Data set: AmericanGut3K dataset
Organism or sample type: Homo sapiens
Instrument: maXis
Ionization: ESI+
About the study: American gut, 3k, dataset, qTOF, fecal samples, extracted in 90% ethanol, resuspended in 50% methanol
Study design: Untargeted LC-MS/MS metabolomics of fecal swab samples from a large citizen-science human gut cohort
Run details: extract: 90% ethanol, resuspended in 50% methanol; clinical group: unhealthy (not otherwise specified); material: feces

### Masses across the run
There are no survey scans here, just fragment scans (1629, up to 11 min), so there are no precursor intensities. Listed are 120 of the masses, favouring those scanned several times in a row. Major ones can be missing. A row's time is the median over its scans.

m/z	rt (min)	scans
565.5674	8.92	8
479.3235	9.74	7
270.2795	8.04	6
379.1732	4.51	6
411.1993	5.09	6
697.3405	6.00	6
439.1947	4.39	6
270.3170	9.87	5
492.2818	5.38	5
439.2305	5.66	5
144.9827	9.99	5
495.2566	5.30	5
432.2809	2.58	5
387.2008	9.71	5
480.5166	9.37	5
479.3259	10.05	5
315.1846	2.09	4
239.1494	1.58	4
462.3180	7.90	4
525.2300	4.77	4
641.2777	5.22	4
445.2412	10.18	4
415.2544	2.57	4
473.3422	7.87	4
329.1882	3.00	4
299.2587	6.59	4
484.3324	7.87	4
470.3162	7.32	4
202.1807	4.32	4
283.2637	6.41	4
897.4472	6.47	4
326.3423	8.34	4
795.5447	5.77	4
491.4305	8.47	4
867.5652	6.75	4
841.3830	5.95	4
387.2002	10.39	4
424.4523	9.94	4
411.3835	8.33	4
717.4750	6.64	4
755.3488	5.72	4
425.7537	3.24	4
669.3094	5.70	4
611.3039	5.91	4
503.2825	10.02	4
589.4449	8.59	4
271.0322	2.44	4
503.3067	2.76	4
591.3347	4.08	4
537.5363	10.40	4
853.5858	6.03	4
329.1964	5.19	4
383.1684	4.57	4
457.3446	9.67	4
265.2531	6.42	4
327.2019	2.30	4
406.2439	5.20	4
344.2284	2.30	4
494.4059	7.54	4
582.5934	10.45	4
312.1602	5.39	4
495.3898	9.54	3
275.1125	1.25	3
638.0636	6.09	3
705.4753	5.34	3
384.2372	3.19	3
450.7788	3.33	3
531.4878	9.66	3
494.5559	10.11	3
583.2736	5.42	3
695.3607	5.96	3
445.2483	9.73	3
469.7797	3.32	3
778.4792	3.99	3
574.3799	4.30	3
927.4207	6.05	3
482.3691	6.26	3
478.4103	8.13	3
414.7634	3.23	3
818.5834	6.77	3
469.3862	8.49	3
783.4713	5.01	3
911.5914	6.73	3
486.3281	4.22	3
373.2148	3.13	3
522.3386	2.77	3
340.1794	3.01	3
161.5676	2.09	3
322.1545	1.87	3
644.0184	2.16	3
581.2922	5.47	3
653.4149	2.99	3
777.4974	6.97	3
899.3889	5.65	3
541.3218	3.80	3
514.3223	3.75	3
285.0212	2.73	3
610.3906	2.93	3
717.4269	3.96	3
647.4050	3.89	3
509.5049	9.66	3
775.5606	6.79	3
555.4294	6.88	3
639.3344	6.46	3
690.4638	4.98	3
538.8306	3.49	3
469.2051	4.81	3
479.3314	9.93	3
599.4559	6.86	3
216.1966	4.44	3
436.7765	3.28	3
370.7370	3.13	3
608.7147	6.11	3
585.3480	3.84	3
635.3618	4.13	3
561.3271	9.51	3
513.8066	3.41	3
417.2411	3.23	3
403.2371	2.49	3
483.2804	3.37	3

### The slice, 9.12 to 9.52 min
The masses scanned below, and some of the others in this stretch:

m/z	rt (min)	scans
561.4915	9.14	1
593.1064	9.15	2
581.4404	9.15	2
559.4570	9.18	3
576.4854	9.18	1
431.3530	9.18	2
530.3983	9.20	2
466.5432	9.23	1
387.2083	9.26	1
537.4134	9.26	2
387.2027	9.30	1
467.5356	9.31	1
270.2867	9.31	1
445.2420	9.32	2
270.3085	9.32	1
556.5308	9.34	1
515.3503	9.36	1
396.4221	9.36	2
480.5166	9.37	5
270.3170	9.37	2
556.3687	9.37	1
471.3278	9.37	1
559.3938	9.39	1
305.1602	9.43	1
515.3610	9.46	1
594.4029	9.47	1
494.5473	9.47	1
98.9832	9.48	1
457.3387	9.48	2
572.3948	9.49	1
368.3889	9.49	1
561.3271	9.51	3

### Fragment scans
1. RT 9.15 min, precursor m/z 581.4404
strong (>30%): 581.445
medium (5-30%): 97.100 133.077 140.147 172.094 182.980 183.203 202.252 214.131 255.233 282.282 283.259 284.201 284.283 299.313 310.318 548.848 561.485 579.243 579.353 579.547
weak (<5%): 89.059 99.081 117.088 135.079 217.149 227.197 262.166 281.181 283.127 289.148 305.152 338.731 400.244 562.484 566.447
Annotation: Low-mass fragments fit 99.081 C6H11O+, 97.100 C7H13+, 89.059 C4H9O2+.

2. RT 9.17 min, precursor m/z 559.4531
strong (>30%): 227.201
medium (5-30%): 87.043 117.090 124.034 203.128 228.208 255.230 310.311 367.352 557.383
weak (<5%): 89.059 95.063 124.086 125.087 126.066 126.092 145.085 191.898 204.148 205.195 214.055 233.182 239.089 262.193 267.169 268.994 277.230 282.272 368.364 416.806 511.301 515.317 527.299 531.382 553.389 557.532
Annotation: Ion C32H63O7+, likely [M+H]+ of C32H62O7; structure open. This scan alone may not settle the call.
Peak assignments:
- 117.090: C6H13O2+
- 203.128: C10H19O4+
- 227.201: C14H27O2+
- 255.230: C16H31O2+
Chance of each structure:
- CCCCCCCCCCCC(=O)OCCOCCOCCOCCOC(=O)CCCCCCCCCCC as [M+H]+, p=0.41
- CCCCCCCCCCCC(=O)OCCOCCOCCOCCOCCOCCOCCCCCCCC as [M+H-H2O]+, p=0.06
- none of these, p=0.53

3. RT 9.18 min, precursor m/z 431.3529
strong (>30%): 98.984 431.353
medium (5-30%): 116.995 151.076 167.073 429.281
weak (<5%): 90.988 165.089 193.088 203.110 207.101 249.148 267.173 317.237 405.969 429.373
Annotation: Ion formula probably C28H47O3+. This scan alone may not settle the call. Some main peaks are unassigned, so the spectrum may be mixed.

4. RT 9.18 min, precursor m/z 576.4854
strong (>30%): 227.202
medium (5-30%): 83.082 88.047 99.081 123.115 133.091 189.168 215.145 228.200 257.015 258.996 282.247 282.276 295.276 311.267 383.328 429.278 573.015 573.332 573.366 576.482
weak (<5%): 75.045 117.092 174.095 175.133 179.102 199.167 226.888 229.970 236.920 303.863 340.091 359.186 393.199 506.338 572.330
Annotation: Comes out with scan 2, and together they fit one molecule, C32H62O7, as [M+H]+ there and [M+NH4]+ here. So this ion is probably C32H66NO7+.

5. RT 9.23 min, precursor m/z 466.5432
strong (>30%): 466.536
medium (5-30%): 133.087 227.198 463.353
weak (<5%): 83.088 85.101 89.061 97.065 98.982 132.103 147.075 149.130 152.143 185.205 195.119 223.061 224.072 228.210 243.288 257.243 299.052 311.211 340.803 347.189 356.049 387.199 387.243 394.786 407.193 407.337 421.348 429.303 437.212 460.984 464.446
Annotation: Low-mass fragments fit 152.143 C10H18N+, 97.065 C6H9O+, 89.061 C4H9O2+, 85.101 C6H13+.

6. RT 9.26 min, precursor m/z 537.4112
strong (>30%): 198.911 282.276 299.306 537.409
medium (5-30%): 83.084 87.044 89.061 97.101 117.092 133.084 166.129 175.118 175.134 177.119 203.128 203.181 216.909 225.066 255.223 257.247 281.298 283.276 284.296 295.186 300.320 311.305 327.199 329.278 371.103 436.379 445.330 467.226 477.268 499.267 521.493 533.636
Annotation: Ion formula probably C30H58NaO6+. Another ion of the same compound would help confirm this. Some main peaks are unassigned, so the spectrum may be mixed.

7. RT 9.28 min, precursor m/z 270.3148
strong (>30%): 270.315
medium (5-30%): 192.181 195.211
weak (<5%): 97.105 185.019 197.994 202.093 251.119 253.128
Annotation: Ion formula probably C18H40N+.

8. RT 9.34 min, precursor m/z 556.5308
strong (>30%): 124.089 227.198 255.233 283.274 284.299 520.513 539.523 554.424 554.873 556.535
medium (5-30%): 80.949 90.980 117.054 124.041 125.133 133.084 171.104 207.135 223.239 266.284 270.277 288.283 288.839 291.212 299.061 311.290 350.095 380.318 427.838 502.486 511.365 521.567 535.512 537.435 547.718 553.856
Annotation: Low-mass fragments fit 125.133 C9H17+, 117.054 C5H9O3+.

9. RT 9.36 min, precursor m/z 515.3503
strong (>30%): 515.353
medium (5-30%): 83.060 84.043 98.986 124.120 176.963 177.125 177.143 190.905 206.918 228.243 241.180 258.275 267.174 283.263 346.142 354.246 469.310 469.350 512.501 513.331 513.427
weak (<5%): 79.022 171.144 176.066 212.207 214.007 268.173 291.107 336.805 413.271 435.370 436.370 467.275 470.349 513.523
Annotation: Mass differences fit C2H6O to 469.310. Low-mass fragments fit 83.060 C4H7N2+.

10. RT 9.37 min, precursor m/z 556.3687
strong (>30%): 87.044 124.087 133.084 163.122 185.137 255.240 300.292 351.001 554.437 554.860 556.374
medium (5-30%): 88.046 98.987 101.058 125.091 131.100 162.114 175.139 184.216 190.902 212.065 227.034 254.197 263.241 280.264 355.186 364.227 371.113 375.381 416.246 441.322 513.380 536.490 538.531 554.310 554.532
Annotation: Low-mass fragments fit 163.122 C10H15N2+, 87.044 C4H7O2+.

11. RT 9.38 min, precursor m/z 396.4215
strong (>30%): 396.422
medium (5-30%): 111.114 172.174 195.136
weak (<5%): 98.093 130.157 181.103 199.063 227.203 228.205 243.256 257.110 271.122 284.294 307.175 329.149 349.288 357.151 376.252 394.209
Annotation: Ion formula probably C26H54NO+. This scan alone may not settle the call.

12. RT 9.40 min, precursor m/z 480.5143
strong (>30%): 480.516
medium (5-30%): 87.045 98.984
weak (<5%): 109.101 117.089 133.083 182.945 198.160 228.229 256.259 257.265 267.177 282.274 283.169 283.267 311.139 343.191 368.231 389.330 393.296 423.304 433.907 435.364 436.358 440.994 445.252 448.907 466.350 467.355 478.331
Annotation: Ion formula probably C32H66NO+. This scan alone may not settle the call.

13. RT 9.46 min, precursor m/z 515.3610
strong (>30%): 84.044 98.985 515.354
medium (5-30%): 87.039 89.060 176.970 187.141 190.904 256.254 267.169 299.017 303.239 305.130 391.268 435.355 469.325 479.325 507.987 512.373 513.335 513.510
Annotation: Low-mass fragments fit 89.060 C4H9O2+, 84.044 C4H6NO+.

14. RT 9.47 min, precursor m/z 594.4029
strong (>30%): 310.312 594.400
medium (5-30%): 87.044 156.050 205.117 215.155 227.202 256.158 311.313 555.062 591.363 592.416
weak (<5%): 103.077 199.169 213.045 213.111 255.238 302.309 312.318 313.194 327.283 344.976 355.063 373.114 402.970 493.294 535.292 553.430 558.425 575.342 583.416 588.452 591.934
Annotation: Mass differences fit HCl to 558.425. Low-mass fragments fit 87.044 C4H7O2+.

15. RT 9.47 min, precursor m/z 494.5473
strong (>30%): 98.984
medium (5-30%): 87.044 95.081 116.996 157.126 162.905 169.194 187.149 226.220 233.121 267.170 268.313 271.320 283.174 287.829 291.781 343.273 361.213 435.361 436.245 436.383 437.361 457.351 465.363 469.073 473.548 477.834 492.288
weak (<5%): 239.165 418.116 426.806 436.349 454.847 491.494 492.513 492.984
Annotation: Low-mass fragments fit 169.194 C12H25+, 87.044 C4H7O2+.

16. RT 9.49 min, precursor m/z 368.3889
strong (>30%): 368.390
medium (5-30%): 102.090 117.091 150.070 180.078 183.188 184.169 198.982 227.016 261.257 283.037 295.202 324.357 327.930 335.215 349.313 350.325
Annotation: Ion formula probably C24H50NO+. This scan alone may not settle the call.

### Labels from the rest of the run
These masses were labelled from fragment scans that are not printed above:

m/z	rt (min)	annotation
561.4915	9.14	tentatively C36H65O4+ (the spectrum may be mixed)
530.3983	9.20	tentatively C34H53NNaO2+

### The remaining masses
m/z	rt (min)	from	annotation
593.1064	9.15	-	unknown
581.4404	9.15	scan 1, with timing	probably [M+Na]+ of the molecule that gives 559.4570 (C32H62O7)
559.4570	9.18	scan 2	probably C32H62O7 [M+H]+
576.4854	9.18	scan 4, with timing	probably [M+NH4]+ of the molecule that gives 559.4570 (C32H62O7)
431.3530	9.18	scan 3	tentatively C28H47O3+ (the spectrum may be mixed)
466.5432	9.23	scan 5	unknown
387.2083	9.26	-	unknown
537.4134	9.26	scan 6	tentatively C30H58NaO6+ (the spectrum may be mixed)
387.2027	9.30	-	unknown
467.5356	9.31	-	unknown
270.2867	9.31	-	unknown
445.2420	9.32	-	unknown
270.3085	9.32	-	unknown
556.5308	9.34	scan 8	unknown
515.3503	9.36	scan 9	unknown
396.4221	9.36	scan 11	tentatively C26H54NO+
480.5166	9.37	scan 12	tentatively C32H66NO+
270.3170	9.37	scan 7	tentatively C18H40N+
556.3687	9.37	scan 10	unknown
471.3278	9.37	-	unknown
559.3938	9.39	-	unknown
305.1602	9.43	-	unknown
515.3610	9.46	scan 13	unknown
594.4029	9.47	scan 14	unknown
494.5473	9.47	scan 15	unknown
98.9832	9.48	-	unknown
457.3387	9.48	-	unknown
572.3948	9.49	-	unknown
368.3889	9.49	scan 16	tentatively C24H50NO+
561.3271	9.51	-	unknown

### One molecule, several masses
- At 9.18 min, 3 masses probably come from one molecule, C32H62O7: 559.4570 [M+H]+, 581.4404 [M+Na]+ and 576.4854 [M+NH4]+.